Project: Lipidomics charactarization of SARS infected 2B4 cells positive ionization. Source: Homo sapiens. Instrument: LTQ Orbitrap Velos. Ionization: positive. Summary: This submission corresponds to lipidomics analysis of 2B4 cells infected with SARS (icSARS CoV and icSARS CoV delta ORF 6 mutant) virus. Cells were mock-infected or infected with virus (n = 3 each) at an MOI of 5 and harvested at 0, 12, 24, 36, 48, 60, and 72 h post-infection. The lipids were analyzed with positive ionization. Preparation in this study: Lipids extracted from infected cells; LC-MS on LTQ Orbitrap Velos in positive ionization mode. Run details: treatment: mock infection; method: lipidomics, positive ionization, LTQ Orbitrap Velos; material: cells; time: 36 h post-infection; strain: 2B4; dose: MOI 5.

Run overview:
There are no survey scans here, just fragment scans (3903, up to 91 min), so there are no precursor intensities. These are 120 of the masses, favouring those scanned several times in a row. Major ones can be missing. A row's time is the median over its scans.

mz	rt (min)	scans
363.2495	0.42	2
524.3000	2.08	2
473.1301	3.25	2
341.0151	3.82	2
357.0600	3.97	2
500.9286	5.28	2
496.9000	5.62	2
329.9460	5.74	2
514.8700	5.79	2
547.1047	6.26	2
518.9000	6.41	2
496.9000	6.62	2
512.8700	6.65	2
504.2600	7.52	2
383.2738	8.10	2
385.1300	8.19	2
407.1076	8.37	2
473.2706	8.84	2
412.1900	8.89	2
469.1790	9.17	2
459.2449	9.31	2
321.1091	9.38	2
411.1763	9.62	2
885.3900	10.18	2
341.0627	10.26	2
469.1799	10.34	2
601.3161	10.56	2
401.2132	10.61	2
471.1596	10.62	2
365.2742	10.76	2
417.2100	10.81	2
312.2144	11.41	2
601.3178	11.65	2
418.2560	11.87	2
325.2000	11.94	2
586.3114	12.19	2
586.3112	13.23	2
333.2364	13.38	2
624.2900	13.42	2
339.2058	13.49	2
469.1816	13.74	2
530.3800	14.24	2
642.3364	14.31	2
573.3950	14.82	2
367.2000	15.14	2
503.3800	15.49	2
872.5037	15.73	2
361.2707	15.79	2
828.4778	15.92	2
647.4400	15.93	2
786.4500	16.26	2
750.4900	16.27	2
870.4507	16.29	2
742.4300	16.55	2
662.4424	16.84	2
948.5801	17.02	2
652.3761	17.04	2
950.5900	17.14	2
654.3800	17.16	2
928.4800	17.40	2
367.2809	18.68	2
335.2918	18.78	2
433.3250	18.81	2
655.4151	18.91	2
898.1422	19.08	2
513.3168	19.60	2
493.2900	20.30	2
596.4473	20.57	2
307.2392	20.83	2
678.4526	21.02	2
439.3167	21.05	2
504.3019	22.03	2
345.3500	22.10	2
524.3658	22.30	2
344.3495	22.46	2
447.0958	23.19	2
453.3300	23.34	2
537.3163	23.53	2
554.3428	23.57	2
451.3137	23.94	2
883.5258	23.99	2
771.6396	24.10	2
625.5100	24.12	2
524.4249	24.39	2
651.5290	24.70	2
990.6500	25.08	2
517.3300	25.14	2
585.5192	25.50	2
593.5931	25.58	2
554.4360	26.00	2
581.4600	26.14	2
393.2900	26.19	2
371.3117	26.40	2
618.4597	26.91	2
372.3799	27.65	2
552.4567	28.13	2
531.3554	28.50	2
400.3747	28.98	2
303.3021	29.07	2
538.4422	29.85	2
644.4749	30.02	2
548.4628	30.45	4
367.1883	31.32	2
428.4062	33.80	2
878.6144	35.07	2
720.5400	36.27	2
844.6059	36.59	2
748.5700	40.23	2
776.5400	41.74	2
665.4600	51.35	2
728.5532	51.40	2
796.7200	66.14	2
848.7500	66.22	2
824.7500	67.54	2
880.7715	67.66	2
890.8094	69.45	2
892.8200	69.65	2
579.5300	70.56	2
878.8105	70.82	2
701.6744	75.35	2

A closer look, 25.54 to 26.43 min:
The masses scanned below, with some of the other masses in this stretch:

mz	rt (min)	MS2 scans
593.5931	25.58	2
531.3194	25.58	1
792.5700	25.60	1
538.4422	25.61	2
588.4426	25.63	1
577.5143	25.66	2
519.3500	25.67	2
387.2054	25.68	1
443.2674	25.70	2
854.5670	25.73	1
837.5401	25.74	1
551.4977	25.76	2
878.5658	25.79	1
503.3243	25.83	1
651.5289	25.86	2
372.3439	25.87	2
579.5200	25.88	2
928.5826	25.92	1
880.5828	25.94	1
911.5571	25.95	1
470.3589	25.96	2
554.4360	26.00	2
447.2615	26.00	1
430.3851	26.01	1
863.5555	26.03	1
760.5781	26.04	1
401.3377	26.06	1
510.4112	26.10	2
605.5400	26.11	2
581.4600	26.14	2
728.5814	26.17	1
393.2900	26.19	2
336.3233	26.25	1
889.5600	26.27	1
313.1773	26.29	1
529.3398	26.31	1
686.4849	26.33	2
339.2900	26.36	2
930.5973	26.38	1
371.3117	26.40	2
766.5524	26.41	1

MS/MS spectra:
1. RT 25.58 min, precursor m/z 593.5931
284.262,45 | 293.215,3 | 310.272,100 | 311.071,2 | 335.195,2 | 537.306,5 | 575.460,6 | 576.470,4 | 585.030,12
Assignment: Ion formula probably C38H77N2O2+.
Assigned peaks: 310.272: C19H36NO2+
Candidates for C38H76N2O2 [M+H]+, with the chance of each: CCCCCCCCCCCCCCCCCC(=O)NCCNC(=O)CCCCCCCCCCCCCCCCC 19%; something else 81%

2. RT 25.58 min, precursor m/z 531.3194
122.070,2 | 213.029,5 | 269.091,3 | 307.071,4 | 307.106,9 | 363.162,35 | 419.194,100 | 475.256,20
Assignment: Ion formula probably C31H48O5P+.
Assigned peaks: 475.256: C27H40O5P+ loss of C4H8; 419.194: C23H32O5P+; 307.106: C16H20O4P+; 213.029: C9H10O4P+

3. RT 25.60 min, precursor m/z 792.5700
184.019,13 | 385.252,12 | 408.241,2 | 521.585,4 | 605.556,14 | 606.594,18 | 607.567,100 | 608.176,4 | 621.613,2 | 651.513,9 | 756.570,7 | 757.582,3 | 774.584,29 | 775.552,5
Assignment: Ion formula C42H83NO10P+; adduct and structure open. A better scan would help confirm this.

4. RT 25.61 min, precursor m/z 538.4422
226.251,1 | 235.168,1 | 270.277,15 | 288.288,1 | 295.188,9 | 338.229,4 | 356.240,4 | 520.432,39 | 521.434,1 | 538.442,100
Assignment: Ion formula probably C32H60NO5+.
Assigned peaks: 538.442: precursor; 520.432: C32H58NO4+ loss of H2O; 356.240: C19H34NO5+; 338.229: C19H32NO4+; 295.188: C17H27O4+; 270.277: C17H36NO+

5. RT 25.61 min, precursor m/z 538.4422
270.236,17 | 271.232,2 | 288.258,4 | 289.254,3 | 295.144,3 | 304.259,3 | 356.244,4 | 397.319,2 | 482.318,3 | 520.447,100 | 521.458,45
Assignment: Ion formula probably C32H60NO5+. A better scan would help confirm this.

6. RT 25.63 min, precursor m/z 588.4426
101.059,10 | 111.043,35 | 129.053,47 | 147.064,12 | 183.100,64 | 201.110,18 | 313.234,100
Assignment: C32H62NO8+; most likely C32H58O8 as [M+NH4]+. No structure assigned.
Assigned peaks: 313.234: C18H33O4+; 201.110: C10H17O4+; 183.100: C10H15O3+; 147.064: C6H11O4+; 129.053: C6H9O3+; 111.043: C6H7O2+; 101.059: C5H9O2+

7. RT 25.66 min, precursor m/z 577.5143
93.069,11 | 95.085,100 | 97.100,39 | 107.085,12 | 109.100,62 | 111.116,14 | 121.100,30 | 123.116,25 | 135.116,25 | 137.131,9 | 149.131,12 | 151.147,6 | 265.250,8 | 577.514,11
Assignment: Ion formula C37H69O4+; adduct and structure open.
Assigned peaks: 577.514: precursor; 265.250: C18H33O+; 151.147: C11H19+; 149.131: C11H17+; 137.131: C10H17+; 135.116: C10H15+; 123.116: C9H15+; 121.100: C9H13+; 111.116: C8H15+; 109.100: C8H13+; 107.085: C8H11+; 97.100: C7H13+; 95.085: C7H11+; 93.069: C7H9+

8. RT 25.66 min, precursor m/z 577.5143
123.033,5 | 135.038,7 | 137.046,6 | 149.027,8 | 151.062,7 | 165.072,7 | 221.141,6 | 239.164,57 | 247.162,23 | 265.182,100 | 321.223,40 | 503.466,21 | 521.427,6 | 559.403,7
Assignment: Ion formula C37H69O4+; adduct and structure open. A better scan would help confirm this.

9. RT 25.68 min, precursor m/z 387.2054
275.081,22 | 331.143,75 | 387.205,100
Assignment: C24H32ClO2+; most likely C24H31ClO2 as [M+H]+. No structure assigned. A better scan would help confirm this.
Assigned peaks: 387.205: precursor; 331.143: C20H24ClO2+ loss of C4H8; 275.081: C16H16ClO2+
Candidates for C24H31ClO2 [M+H]+, with the chance of each: CC(C)(C)C1=CC(=C2C=C(C(C)(C)C)C(=O)C(C(C)(C)C)=C2)C=C(Cl)C1=O 31%; something else 69%

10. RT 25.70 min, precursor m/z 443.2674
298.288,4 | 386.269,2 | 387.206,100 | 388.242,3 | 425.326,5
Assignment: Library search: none. Tentative formulas, best first: C27H40O3P+ 0.13. Neutral losses: C4H8 to 387.206.

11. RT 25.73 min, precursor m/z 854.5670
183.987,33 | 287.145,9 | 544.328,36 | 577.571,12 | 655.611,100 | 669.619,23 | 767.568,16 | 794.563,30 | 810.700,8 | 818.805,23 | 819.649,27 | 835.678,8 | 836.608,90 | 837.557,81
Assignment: Ion formula probably C43H85NO13P+. A better scan would help confirm this.

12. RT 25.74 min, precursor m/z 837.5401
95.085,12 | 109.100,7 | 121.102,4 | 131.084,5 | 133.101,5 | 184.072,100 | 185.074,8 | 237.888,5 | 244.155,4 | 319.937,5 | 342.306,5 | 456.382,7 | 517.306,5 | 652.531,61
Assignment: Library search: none. No formula scored well. Fragments with one fitting formula: 131.084 C10H11+, 109.100 C8H13+, 95.085 C7H11+.

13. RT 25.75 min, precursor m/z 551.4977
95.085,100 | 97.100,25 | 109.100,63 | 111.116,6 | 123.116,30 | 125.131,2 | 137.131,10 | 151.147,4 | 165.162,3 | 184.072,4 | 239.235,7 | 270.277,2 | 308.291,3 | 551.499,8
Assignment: Ion formula C35H67O4+; adduct and structure open. Likely class: Glycerolipids.
Assigned peaks: 551.499: precursor; 239.235: C16H31O+; 151.147: C11H19+; 137.131: C10H17+; 123.116: C9H15+; 111.116: C8H15+; 109.100: C8H13+; 97.100: C7H13+; 95.085: C7H11+

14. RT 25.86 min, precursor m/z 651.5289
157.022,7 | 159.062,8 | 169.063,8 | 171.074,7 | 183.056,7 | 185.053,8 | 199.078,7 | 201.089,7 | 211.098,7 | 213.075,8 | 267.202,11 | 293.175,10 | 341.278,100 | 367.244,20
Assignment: Ion formula C43H71O4+; adduct and structure open. A better scan would help confirm this. Some main peaks are unassigned, so the spectrum may be mixed.

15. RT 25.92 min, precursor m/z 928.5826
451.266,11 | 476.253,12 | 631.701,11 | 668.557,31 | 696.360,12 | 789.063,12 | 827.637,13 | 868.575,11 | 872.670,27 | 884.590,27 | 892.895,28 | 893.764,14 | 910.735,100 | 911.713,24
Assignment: Ion formula probably C49H87NO13P+. Some main peaks are unassigned, so the spectrum may be mixed.

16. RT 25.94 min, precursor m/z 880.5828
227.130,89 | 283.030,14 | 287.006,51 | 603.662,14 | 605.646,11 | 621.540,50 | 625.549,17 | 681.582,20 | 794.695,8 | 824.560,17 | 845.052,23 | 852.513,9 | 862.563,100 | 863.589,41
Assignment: Ion formula probably C45H87NO13P+. A better scan would help confirm this.

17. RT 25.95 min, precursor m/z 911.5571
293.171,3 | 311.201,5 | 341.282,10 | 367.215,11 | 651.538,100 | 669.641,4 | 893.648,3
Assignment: Likely the lipid PI 40:6 (C49H83O13P, [M+H]+).
Assigned peaks: 651.538: C36H75O9+; 341.282: C24H37O+

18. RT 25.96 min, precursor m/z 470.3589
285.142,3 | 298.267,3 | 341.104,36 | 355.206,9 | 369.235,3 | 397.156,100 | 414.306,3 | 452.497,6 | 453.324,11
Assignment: Ion formula C30H48NO3+; adduct and structure open. A better scan would help confirm this. Some main peaks are unassigned, so the spectrum may be mixed.

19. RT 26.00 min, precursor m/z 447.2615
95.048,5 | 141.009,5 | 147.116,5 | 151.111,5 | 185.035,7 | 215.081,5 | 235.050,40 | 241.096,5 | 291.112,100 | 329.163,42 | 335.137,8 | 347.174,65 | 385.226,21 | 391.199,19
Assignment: Ion formula probably C26H40O4P+.
Assigned peaks: 347.174: C20H28O3P+; 335.137: C18H24O4P+; 291.112: C16H20O3P+; 241.096: C12H18O3P+; 235.050: C12H12O3P+; 215.081: C10H16O3P+; 185.035: C8H10O3P+; 151.111: C10H15O+; 147.116: C11H15+; 95.048: C6H7O+

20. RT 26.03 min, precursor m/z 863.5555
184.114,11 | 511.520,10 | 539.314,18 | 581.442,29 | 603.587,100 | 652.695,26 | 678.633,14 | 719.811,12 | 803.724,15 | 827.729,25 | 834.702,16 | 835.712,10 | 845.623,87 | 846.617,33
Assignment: Ion formula probably C45H84O13P+. A better scan would help confirm this. Some main peaks are unassigned, so the spectrum may be mixed.

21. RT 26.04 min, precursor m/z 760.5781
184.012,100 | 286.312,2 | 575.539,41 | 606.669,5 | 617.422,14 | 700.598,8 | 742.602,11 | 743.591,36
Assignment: Likely the lipid PC 34:1 (C42H82NO8P, [M+H]+).
Assigned peaks: 575.539: C41H69N+•

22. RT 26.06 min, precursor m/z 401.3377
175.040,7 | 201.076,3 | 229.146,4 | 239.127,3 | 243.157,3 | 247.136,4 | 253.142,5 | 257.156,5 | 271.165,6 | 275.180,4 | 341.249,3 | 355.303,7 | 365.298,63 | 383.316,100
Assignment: Ion formula probably C27H45O2+. A better scan would help confirm this. Some main peaks are unassigned, so the spectrum may be mixed.

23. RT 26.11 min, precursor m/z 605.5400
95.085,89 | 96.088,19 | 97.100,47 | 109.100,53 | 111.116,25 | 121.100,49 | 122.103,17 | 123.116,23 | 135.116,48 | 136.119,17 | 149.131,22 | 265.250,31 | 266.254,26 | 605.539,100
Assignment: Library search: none. No formula scored well. Fragments with one fitting formula: 149.131 C11H17+, 135.116 C10H15+, 123.116 C9H15+, 121.100 C9H13+, 111.116 C8H15+, 109.100 C8H13+, 97.100 C7H13+, 95.085 C7H11+.

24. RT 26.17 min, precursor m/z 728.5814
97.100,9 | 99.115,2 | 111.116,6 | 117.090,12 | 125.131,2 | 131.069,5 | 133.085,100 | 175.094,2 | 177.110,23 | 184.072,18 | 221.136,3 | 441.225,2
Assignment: [M+NH4]+ of C38H78O11; a weak lead is CCCCCCCCCCCCCCCCCCOCCOCCOCCOCCOCCOCCOCCOCCOCCOCCO or something close to it. Likely class: Organooxygen compounds.
Assigned peaks: 131.069: C6H11O3+; 117.090: C6H13O2+; 111.116: C8H15+; 97.100: C7H13+

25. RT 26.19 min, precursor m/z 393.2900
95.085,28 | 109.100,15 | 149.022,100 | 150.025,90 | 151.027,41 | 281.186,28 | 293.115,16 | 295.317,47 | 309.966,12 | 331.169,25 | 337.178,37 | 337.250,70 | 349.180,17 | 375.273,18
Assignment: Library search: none. No formula scored well. Fragments with one fitting formula: 109.100 C8H13+, 95.085 C7H11+.

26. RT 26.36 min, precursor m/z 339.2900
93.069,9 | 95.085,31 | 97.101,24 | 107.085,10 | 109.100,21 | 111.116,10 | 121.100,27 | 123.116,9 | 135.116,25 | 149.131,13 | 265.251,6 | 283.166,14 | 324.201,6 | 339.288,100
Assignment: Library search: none. No formula scored well. Fragments with one fitting formula: 149.131 C11H17+, 135.116 C10H15+, 123.116 C9H15+, 121.100 C9H13+, 111.116 C8H15+, 109.100 C8H13+, 107.085 C8H11+, 97.101 C7H13+, 95.085 C7H11+, 93.069 C7H9+.

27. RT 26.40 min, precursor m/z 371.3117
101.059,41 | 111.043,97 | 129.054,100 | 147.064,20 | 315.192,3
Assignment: Likely Di(2-ethylhexyl) adipate, CCCCC(CC)COC(=O)CCCCC(=O)OCC(CC)CCCC (C22H42O4, [M+H]+). Likely class: Fatty Acyls.
Assigned peaks: 147.064: C6H11O4+; 129.054: C6H9O3+; 111.043: C6H7O2+; 101.059: C5H9O2+
Candidates for C22H42O4 [M+H]+, with the chance of each: Di(2-ethylhexyl) adipate, CCCCC(CC)COC(=O)CCCCC(=O)OCC(CC)CCCC 76%; Dioctyl adipate, CCCCCCCCOC(=O)CCCCC(=O)OCCCCCCCC 7%; something else 17%

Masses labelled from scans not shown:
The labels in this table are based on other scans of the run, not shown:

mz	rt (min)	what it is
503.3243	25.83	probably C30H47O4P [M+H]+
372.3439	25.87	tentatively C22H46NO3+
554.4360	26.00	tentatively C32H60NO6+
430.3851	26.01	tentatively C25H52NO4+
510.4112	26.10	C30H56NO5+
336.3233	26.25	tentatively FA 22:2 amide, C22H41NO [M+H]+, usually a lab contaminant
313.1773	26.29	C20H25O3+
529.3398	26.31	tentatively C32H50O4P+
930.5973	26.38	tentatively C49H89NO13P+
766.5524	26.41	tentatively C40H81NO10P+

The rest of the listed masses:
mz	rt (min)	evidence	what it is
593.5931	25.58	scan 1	tentatively C38H77N2O2+
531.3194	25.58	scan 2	tentatively C31H48O5P+
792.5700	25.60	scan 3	probably C42H83NO10P+
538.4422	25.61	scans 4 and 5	tentatively C32H60NO5+
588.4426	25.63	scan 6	probably C32H58O8 [M+NH4]+
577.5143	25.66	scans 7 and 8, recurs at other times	C37H69O4+ (perhaps background, or a peak's tail)
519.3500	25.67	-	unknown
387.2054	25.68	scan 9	probably C24H31ClO2 [M+H]+
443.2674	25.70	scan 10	unknown
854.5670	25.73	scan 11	tentatively C43H85NO13P+
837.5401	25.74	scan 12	unknown
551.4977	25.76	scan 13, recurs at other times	C35H67O4+ (perhaps background, or a peak's tail)
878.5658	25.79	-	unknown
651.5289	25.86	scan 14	probably C43H71O4+ (the spectrum may be mixed)
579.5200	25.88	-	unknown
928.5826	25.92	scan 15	tentatively C49H87NO13P+ (the spectrum may be mixed)
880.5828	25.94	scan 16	tentatively C45H87NO13P+
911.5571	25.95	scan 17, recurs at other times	likely PI 40:6, C49H83O13P [M+H]+ (perhaps background, or a peak's tail)
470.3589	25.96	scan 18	probably C30H48NO3+ (the spectrum may be mixed)
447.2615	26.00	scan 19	tentatively C26H40O4P+
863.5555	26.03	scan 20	tentatively C45H84O13P+ (the spectrum may be mixed)
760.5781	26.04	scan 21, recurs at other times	likely PC 34:1, C42H82NO8P [M+H]+ (perhaps background, or a peak's tail)
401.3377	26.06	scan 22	tentatively C27H45O2+ (the spectrum may be mixed)
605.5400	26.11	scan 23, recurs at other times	unknown (perhaps background, or a peak's tail)
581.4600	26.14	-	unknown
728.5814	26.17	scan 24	tentatively CCCCCCCCCCCCCCCCCCOCCOCCOCCOCCOCCOCCOCCOCCOCCOCCO or an isomer, C38H78O11 [M+NH4]+, usually a lab contaminant
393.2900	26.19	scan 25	unknown
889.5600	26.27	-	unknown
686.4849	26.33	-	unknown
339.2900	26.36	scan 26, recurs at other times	unknown (perhaps background, or a peak's tail)
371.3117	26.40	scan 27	likely Di(2-ethylhexyl) adipate, C22H42O4 [M+H]+, usually a lab contaminant